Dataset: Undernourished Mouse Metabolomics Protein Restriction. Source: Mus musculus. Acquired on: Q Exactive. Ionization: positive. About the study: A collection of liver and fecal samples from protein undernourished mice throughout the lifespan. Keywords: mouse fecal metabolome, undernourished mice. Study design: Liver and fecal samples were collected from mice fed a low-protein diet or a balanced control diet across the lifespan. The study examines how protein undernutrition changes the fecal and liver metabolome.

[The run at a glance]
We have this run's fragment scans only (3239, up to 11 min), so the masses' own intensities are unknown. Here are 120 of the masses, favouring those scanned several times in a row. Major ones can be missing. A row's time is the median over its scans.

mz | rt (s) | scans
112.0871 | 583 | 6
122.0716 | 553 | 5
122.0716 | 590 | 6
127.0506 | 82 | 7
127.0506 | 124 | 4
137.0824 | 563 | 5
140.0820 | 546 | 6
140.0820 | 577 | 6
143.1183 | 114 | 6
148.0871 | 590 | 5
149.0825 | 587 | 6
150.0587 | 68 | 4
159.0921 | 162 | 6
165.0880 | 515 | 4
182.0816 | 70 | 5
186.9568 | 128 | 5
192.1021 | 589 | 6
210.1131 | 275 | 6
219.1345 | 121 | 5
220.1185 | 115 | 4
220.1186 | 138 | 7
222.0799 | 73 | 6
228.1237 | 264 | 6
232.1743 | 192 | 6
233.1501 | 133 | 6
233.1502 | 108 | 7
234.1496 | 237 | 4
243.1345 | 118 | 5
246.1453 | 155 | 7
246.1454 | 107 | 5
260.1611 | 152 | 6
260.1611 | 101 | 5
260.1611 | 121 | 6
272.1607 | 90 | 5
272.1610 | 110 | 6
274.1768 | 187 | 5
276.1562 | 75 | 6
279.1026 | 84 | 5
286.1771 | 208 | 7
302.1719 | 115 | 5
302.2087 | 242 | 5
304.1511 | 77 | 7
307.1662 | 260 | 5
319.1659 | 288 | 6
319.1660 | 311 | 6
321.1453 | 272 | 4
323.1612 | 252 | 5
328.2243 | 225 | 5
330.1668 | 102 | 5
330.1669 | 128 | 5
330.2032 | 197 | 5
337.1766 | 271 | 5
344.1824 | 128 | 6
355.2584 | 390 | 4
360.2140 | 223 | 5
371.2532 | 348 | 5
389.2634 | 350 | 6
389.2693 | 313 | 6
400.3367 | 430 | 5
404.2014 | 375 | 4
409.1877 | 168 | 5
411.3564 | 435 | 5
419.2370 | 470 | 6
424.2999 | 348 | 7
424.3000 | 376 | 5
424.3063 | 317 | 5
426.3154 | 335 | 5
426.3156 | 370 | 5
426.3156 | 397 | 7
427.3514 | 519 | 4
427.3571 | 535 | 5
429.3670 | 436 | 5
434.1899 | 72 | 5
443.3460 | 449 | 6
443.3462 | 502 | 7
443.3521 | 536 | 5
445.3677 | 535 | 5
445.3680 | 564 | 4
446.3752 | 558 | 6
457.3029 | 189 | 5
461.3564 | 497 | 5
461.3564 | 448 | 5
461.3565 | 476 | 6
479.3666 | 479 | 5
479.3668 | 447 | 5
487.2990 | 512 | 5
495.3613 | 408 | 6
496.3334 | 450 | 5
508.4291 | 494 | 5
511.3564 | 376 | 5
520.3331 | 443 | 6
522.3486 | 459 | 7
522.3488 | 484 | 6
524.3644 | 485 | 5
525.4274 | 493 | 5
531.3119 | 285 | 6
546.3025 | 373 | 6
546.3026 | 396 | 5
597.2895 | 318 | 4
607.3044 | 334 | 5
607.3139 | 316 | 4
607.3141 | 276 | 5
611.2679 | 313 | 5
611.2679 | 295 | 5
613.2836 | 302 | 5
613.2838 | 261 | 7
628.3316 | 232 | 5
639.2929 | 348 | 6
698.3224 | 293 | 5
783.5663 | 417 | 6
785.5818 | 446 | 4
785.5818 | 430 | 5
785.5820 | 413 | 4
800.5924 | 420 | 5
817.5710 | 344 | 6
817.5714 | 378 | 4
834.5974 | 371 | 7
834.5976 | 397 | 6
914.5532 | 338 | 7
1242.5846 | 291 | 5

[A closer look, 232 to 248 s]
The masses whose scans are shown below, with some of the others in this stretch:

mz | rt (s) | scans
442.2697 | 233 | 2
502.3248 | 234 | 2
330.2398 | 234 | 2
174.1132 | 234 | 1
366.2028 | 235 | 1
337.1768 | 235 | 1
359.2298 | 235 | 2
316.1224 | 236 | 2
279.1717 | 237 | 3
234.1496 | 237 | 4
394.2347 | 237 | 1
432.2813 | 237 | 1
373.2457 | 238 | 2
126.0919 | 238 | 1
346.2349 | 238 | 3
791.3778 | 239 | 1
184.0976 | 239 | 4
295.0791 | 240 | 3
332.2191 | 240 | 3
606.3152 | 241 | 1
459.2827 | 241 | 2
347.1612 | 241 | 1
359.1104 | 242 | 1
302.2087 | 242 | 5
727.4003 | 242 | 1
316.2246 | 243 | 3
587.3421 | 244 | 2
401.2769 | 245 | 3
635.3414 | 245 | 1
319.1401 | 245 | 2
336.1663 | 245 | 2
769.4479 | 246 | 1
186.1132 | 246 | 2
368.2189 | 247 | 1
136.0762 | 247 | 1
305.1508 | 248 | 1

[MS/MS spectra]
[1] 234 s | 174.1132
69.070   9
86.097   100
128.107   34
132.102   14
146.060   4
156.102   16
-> [M+H]+ of C8H15NO3; a weak lead is N-acetyl-l-leucine, CC(=O)NC(CC(C)C)C(=O)O or something close to it. Confidence 0.63. Class: Carboxylic acids and derivatives.
Fragment ions: 156.102 C8H14NO2+ loss of H2O | 132.102 C6H14NO2+ loss of C2H2O | 128.107 C7H14NO+ loss of CH2O2 | 86.097 C5H12N+ loss of C3H4O3 | 69.070 C5H9+

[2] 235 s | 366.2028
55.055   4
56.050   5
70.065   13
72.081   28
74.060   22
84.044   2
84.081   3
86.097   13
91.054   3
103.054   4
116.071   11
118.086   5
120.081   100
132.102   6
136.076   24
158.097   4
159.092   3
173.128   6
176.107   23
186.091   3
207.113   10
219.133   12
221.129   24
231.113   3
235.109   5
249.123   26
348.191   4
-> Likely Phe-Thr-Val, CC(C)C(NC(=O)C(NC(=O)C(N)Cc1ccccc1)C(C)O)C(=O)O or a close isomer (C18H27N3O5, [M+H]+). Confidence 0.74.
Fragment ions: 249.123 C13H17N2O3+ | 235.109 C12H15N2O3+ | 221.129 C12H17N2O2+ | 219.133 C9H19N2O4+ | 207.113 C11H15N2O2+ | 176.107 C11H14NO+ | 173.128 C8H17N2O2+ | 136.076 C8H10NO+ | 132.102 C6H14NO2+ | 120.081 C8H10N+ | 118.086 C5H12NO2+ | 116.071 C5H10NO2+ | 86.097 C5H12N+ | 74.060 C3H8NO+ | 72.081 C4H10N+ | 70.065 C4H8N+ | 56.050 C3H6N+

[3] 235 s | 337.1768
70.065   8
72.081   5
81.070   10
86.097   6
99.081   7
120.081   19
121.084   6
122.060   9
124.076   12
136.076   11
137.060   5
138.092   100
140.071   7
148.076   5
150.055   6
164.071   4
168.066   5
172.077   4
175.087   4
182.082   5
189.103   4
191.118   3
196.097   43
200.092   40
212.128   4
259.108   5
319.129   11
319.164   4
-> Tentative composition C17H25N2O5+. The call may need more than this one scan. Confidence 0.67.
Fragment ions: 259.108 C14H15N2O3+ | 212.128 C11H18NO3+ | 200.092 C9H14NO4+ | 196.097 C10H14NO3+ | 182.082 C9H12NO3+ | 175.087 C10H11N2O+ | 168.066 C8H10NO3+ | 164.071 C9H10NO2+ | 150.055 C8H8NO2+ | 148.076 C9H10NO+ | 140.071 C7H10NO2+ | 138.092 C8H12NO+ | 137.060 C8H9O2+ | 136.076 C8H10NO+ | 124.076 C7H10NO+ | 122.060 C7H8NO+ | 120.081 C8H10N+ | 99.081 C6H11O+ | 86.097 C5H12N+ | 81.070 C6H9+ | 72.081 C4H10N+ | 70.065 C4H8N+

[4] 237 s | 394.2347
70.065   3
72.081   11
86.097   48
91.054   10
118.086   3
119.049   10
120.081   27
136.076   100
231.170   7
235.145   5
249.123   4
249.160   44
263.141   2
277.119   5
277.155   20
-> [M+H]+ of C20H31N3O5; a weak lead is Tyr-Leu-Val, CC(C)CC(NC(=O)C(N)Cc1ccc(O)cc1)C(=O)NC(C(=O)O)C(C)C or something close to it. Confidence 0.53. Class: Carboxylic acids and derivatives.
Fragment ions: 277.155 C15H21N2O3+ | 277.119 C14H17N2O4+ | 249.160 C14H21N2O2+ | 235.145 C13H19N2O2+ | 231.170 C11H23N2O3+ | 136.076 C8H10NO+ | 120.081 C8H10N+ | 119.049 C8H7O+ | 91.054 C7H7+ | 86.097 C5H12N+ | 72.081 C4H10N+
Candidates for C20H31N3O5 [M+H]+, with the chance of each: Tyr-Leu-Val, CC(C)CC(NC(=O)C(N)Cc1ccc(O)cc1)C(=O)NC(C(=O)O)C(C)C 35% | Tyr-Ile-Val, CCC(C)C(NC(=O)C(N)Cc1ccc(O)cc1)C(=O)NC(C(=O)O)C(C)C 5% | Tyr-Val-Leu, CC(C)CC(NC(=O)C(NC(=O)C(N)Cc1ccc(O)cc1)C(C)C)C(=O)O 4% | something else 56%

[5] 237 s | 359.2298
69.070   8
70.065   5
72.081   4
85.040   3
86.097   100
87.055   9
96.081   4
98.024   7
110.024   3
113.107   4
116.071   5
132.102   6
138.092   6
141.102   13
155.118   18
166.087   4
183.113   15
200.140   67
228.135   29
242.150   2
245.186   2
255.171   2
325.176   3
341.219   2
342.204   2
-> Ion C16H31N4O5+, likely [M+H]+ of C16H30N4O5; structure open. Confidence 1.00.
Fragment ions: 228.135 C10H18N3O3+ | 200.140 C9H18N3O2+ | 183.113 C9H15N2O2+ | 155.118 C8H15N2O+ | 141.102 C7H13N2O+ | 138.092 C8H12NO+ | 132.102 C6H14NO2+ | 116.071 C5H10NO2+ | 98.024 C4H4NO2+ | 96.081 C6H10N+ | 87.055 C3H7N2O+ | 86.097 C5H12N+ | 72.081 C4H10N+ | 70.065 C4H8N+ | 69.070 C5H9+
Candidates for C16H30N4O5 [M+H]+, with the chance of each: Asn-Ile-Ile, CCC(C)C(NC(=O)C(NC(=O)C(N)CC(N)=O)C(C)CC)C(=O)O 10% | Asn-Ile-Leu, CCC(C)C(NC(=O)C(N)CC(N)=O)C(=O)NC(CC(C)C)C(=O)O 4% | Asn-Leu-Ile, CCC(C)C(NC(=O)C(CC(C)C)NC(=O)C(N)CC(N)=O)C(=O)O 4% | something else 82%

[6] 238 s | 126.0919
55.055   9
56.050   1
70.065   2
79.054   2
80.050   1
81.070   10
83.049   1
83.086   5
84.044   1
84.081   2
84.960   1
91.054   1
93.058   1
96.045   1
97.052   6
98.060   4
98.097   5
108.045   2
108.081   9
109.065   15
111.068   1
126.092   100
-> Ion formula C7H12NO+; adduct and structure open. Confidence 1.00.
Fragment ions: 126.092 C7H12NO+ precursor | 109.065 C7H9O+ loss of NH3 | 108.081 C7H10N+ loss of H2O | 98.097 C6H12N+ loss of CO | 98.060 C5H8NO+ loss of C2H4 | 96.045 C5H6NO+ loss of C2H6 | 91.054 C7H7+ loss of H2O + NH3 | 84.081 C5H10N+ loss of C2H2O | 84.044 C4H6NO+ loss of C3H6 | 83.086 C6H11+ loss of HNCO | 83.049 C5H7O+ loss of C2H5N | 81.070 C6H9+ loss of CH3NO | 80.050 C5H6N+ loss of C2H6O | 79.054 C6H7+ loss of CH5NO | 70.065 C4H8N+ loss of C3H4O | 56.050 C3H6N+ loss of C4H6O | 55.055 C4H7+ loss of C3H5NO

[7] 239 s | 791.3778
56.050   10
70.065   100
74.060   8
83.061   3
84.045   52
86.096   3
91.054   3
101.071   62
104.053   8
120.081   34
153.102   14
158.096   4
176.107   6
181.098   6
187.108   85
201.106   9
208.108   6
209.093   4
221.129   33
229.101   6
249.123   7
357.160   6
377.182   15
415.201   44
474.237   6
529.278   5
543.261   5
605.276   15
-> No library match. No formula scored well. By mass alone: 153.102 C8H13N2O+, 120.081 C8H10N+, 101.071 C4H9N2O+, 84.045 C4H6NO+, 74.060 C3H8NO+, 70.065 C4H8N+, 56.050 C3H6N+. Possible markers: 120.081 (phenylalanine immonium), 84.045 (glutamate or glutamine fragment), 70.065 (proline immonium).

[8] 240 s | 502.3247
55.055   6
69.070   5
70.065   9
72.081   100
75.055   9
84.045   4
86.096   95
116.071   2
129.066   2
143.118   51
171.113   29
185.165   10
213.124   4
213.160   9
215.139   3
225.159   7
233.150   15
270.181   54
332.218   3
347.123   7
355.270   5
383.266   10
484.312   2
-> Ion C23H44N5O7+, likely [M+H]+ of C23H43N5O7; structure open. Confidence 0.98.
Fragment ions: 383.266 C19H35N4O4+ | 355.270 C18H35N4O3+ | 270.181 C13H24N3O3+ | 233.150 C10H21N2O4+ | 225.159 C12H21N2O2+ | 213.160 C11H21N2O2+ | 185.165 C10H21N2O+ | 171.113 C8H15N2O2+ | 143.118 C7H15N2O+ | 86.096 C5H12N+ | 84.045 C4H6NO+ | 75.055 C2H7N2O+ | 72.081 C4H10N+ | 70.065 C4H8N+ | 69.070 C5H9+ | 55.055 C4H7+

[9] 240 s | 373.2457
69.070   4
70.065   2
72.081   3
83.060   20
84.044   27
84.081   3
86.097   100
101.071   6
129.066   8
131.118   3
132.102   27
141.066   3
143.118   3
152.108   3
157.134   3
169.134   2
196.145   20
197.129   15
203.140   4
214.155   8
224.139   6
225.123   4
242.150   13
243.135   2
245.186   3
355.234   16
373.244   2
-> Ion C17H33N4O5+, likely [M+H]+ of C17H32N4O5; structure open. Confidence 1.00.
Fragment ions: 373.244 C17H33N4O5+ precursor | 355.234 C17H31N4O4+ loss of H2O | 242.150 C11H20N3O3+ | 225.123 C11H17N2O3+ | 224.139 C11H18N3O2+ | 214.155 C10H20N3O2+ | 197.129 C10H17N2O2+ | 196.145 C10H18N3O+ | 132.102 C6H14NO2+ | 129.066 C5H9N2O2+ | 101.071 C4H9N2O+ | 86.097 C5H12N+ | 84.044 C4H6NO+ | 83.060 C4H7N2+ | 69.070 C5H9+
Candidates for C17H32N4O5 [M+H]+, with the chance of each: Gln-Ile-Leu, CCC(C)C(NC(=O)C(N)CCC(N)=O)C(=O)NC(CC(C)C)C(=O)O 8% | Gln-Leu-Ile, CCC(C)C(NC(=O)C(CC(C)C)NC(=O)C(N)CCC(N)=O)C(=O)O 5% | Gln-Leu-Leu, CC(C)CC(NC(=O)C(CC(C)C)NC(=O)C(N)CCC(N)=O)C(=O)O 5% | something else 82%

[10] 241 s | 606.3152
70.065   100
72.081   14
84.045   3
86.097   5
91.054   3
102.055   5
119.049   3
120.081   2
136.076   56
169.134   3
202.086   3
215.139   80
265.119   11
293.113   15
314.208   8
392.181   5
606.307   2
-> Ion C29H44N5O9+, likely [M+H]+ of C29H43N5O9; structure open. Confidence 0.97. Class: Polypeptides.
Fragment ions: 606.307 C29H44N5O9+ precursor | 392.181 C19H26N3O6+ | 314.208 C15H28N3O4+ | 293.113 C14H17N2O5+ | 265.119 C13H17N2O4+ | 215.139 C10H19N2O3+ | 136.076 C8H10NO+ | 102.055 C4H8NO2+ | 86.097 C5H12N+ | 72.081 C4H10N+ | 70.065 C4H8N+
Candidates for C29H43N5O9 [M+H]+, with the chance of each: CC(C)C(NC(=O)C1CCCN1C(=O)C(NC(=O)C(CCC(=O)O)NC(=O)C(N)Cc1ccc(O)cc1)C(C)C)C(=O)O (in silico) 20% | something else 80%

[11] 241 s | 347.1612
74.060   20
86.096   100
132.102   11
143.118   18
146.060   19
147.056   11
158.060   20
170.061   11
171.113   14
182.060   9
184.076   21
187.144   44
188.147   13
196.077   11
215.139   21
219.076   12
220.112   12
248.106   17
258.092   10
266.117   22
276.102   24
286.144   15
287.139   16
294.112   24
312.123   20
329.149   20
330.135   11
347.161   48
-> Ion C18H23N2O5+, likely [M+H]+ of C18H22N2O5; structure open. Confidence 0.76.
Fragment ions: 347.161 C18H23N2O5+ precursor | 330.135 C18H20NO5+ loss of NH3 | 329.149 C18H21N2O4+ loss of H2O | 312.123 C18H18NO4+ loss of H2O + NH3 | 294.112 C18H16NO3+ loss of 2 H2O + NH3 | 287.139 C16H19N2O3+ loss of C2H4O2 | 286.144 C17H20NO3+ loss of CH3NO2 | 276.102 C18H14NO2+ | 266.117 C17H16NO2+ | 258.092 C18H12NO+ | 248.106 C17H14NO+ | 220.112 C16H14N+ | 219.076 C11H11N2O3+ | 215.139 C10H19N2O3+ | 196.077 C13H10NO+ | 184.076 C12H10NO+ | 182.060 C12H8NO+ | 171.113 C8H15N2O2+ | 170.061 C11H8NO+ | 158.060 C10H8NO+ | 147.056 C8H7N2O+ | 146.060 C9H8NO+ | 143.118 C7H15N2O+ | 132.102 C6H14NO2+ | 86.096 C5H12N+ | 74.060 C3H8NO+

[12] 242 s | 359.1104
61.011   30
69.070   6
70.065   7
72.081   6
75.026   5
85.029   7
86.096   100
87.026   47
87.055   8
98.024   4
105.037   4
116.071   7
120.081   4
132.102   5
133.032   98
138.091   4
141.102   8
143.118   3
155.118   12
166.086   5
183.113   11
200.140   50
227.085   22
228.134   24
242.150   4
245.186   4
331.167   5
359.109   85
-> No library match. No formula scored well. By mass alone: 155.118 C8H15N2O+, 141.102 C7H13N2O+, 132.102 C6H14NO2+, 116.071 C5H10NO2+, 87.055 C3H7N2O+, 86.096 C5H12N+, 85.029 C4H5O2+, 72.081 C4H10N+, 70.065 C4H8N+, 69.070 C5H9+. Possible markers: 86.096 (leucine or isoleucine immonium).

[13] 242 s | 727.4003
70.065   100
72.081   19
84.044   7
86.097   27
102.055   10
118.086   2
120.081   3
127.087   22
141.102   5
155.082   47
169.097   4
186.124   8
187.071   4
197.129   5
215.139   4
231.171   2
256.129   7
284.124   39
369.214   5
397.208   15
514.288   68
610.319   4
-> Tentative composition C32H55N8O11+. Confidence 0.64.
Fragment ions: 514.288 C23H40N5O8+ | 284.124 C12H18N3O5+ | 256.129 C11H18N3O4+ | 197.129 C10H17N2O2+ | 187.071 C7H11N2O4+ | 186.124 C8H16N3O2+ | 155.082 C7H11N2O2+ | 141.102 C7H13N2O+ | 127.087 C6H11N2O+ | 102.055 C4H8NO2+ | 86.097 C5H12N+ | 84.044 C4H6NO+ | 72.081 C4H10N+ | 70.065 C4H8N+

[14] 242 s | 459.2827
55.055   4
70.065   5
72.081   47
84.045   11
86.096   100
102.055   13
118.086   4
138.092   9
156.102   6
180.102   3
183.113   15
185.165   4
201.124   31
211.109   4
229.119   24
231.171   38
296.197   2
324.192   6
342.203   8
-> Ion C21H39N4O7+, likely [M+H]+ of C21H38N4O7; structure open. Confidence 0.98. Class: Polypeptides.
Fragment ions: 342.203 C16H28N3O5+ | 324.192 C16H26N3O4+ | 231.171 C11H23N2O3+ | 229.119 C10H17N2O4+ | 201.124 C9H17N2O3+ | 183.113 C9H15N2O2+ | 156.102 C8H14NO2+ | 138.092 C8H12NO+ | 118.086 C5H12NO2+ | 102.055 C4H8NO2+ | 86.096 C5H12N+ | 84.045 C4H6NO+ | 72.081 C4H10N+ | 70.065 C4H8N+
Candidates for C21H38N4O7 [M+H]+, with the chance of each: CC(C)CC(NC(=O)C(NC(=O)C(N)CCC(=O)O)C(C)C)C(=O)NC(C(=O)O)C(C)C (in silico) 16% | something else 84%

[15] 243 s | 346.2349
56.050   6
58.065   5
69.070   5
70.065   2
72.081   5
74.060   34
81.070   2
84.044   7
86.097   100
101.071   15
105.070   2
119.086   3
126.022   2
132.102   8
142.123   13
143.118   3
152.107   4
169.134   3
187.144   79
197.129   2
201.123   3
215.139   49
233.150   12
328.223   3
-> Ion C16H32N3O5+, likely [M+H]+ of C16H31N3O5; structure open. Confidence 0.99. Class: Polypeptides.
Fragment ions: 233.150 C10H21N2O4+ | 215.139 C10H19N2O3+ | 187.144 C9H19N2O2+ | 142.123 C8H16NO+ | 132.102 C6H14NO2+ | 101.071 C4H9N2O+ | 86.097 C5H12N+ | 84.044 C4H6NO+ | 74.060 C3H8NO+ | 72.081 C4H10N+ | 69.070 C5H9+ | 58.065 C3H8N+ | 56.050 C3H6N+
Candidates for C16H31N3O5 [M+H]+, with the chance of each: Thr-Ile-Ile, CCC(C)C(NC(=O)C(NC(=O)C(N)C(C)O)C(C)CC)C(=O)O 13% | Thr-Ile-Leu, CCC(C)C(NC(=O)C(N)C(C)O)C(=O)NC(CC(C)C)C(=O)O 7% | Thr-Leu-Ile, CCC(C)C(NC(=O)C(CC(C)C)NC(=O)C(N)C(C)O)C(=O)O 5% | something else 75%

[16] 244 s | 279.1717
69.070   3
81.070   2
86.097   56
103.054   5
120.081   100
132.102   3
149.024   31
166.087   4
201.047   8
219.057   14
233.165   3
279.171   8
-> Ion C15H23N2O3+, likely [M+H]+ of C15H22N2O3; structure open. Confidence 0.94. Class: Carboxylic acids and derivatives.
Fragment ions: 279.171 C15H23N2O3+ precursor | 149.024 C8H5O3+ | 120.081 C8H10N+ | 103.054 C8H7+ | 86.097 C5H12N+
Candidates for C15H22N2O3 [M+H]+, with the chance of each: H-Leu-Phe-OH, CC(C)CC(N)C(=O)NC(Cc1ccccc1)C(=O)O 12% | H-Phe-Leu-OH, CC(C)CC(NC(=O)C(N)Cc1ccccc1)C(=O)O 6% | H-Ile-Phe, CCC(C)C(N)C(=O)NC(Cc1ccccc1)C(=O)O 5% | Phenylalanylisoleucine, CCC(C)C(NC(=O)C(N)Cc1ccccc1)C(=O)O 3% | something else 74%

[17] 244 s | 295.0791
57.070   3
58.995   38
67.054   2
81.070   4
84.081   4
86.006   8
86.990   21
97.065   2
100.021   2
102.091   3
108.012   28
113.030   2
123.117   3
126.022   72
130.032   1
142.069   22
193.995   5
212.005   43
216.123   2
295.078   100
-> Ion C10H19N2O4S2+, likely [M+H]+ of C10H18N2O4S2; structure open. Confidence 0.78. Class: Carboxylic acids and derivatives.
Fragment ions: 295.078 C10H19N2O4S2+ precursor | 212.005 C5H10NO4S2+ loss of C5H9N | 193.995 C5H8NO3S2+ | 142.069 C7H12NS+ | 126.022 C2H8NO3S+ | 123.117 C9H15+ | 108.012 C2H6NO2S+ | 86.990 C3H3OS+ | 86.006 C3H4NS+ | 84.081 C5H10N+ | 81.070 C6H9+ | 58.995 C2H3S+ | 57.070 C4H9+
Candidates for C10H18N2O4S2 [M+H]+, with the chance of each: CCC(C)C1=NC(C(=O)NCCS(=O)(=O)O)CS1 48% | something else 52%

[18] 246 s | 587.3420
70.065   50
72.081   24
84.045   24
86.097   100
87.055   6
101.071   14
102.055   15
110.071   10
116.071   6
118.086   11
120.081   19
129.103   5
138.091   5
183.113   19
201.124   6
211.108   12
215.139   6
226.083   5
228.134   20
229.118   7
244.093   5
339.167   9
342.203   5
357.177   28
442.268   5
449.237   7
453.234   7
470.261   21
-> Ion C26H47N6O9+, likely [M+H]+ of C26H46N6O9; structure open. Confidence 0.89.
Fragment ions: 470.261 C21H36N5O7+ | 453.234 C21H33N4O7+ | 449.237 C17H33N6O8+ | 357.177 C15H25N4O6+ | 342.203 C16H28N3O5+ | 339.167 C15H23N4O5+ | 244.093 C9H14N3O5+ | 229.118 C10H17N2O4+ | 228.134 C10H18N3O3+ | 226.083 C9H12N3O4+ | 215.139 C10H19N2O3+ | 211.108 C10H15N2O3+ | 201.124 C9H17N2O3+ | 183.113 C9H15N2O2+ | 138.091 C8H12NO+ | 129.103 C6H13N2O+ | 120.081 C8H10N+ | 118.086 C5H12NO2+ | 116.071 C5H10NO2+ | 110.071 C5H8N3+ | 102.055 C4H8NO2+ | 101.071 C4H9N2O+ | 87.055 C3H7N2O+ | 86.097 C5H12N+ | 84.045 C4H6NO+ | 72.081 C4H10N+ | 70.065 C4H8N+

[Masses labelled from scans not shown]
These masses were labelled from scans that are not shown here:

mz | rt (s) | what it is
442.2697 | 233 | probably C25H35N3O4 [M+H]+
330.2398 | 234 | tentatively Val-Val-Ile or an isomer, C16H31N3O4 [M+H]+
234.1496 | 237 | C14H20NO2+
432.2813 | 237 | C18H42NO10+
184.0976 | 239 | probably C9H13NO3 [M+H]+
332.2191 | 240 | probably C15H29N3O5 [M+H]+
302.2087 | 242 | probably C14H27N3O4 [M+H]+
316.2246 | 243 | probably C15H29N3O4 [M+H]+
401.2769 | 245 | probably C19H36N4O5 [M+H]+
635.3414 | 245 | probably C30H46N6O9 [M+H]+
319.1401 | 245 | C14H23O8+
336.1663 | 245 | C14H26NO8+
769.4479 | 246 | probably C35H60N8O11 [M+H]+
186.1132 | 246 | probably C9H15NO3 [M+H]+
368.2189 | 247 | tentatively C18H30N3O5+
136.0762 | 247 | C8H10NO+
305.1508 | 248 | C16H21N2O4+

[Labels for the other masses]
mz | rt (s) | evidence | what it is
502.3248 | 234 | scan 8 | probably C23H43N5O7 [M+H]+
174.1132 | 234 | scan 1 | tentatively N-acetyl-l-leucine or an isomer, C8H15NO3 [M+H]+
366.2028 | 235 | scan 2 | likely Phe-Thr-Val or an isomer, C18H27N3O5 [M+H]+
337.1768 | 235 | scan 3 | tentatively C17H25N2O5+
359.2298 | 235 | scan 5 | probably C16H30N4O5 [M+H]+
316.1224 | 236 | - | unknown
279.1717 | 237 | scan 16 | probably C15H22N2O3 [M+H]+
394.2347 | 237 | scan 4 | tentatively Tyr-Leu-Val or an isomer, C20H31N3O5 [M+H]+
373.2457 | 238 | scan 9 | probably C17H32N4O5 [M+H]+
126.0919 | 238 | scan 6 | C7H12NO+
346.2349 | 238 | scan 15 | probably C16H31N3O5 [M+H]+
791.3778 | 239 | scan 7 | unknown
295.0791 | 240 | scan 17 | probably C10H18N2O4S2 [M+H]+
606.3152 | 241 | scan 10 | probably C29H43N5O9 [M+H]+
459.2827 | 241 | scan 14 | probably C21H38N4O7 [M+H]+
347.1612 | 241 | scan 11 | probably C18H22N2O5 [M+H]+
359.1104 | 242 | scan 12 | unknown
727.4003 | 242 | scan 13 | tentatively C32H55N8O11+
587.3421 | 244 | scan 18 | probably C26H46N6O9 [M+H]+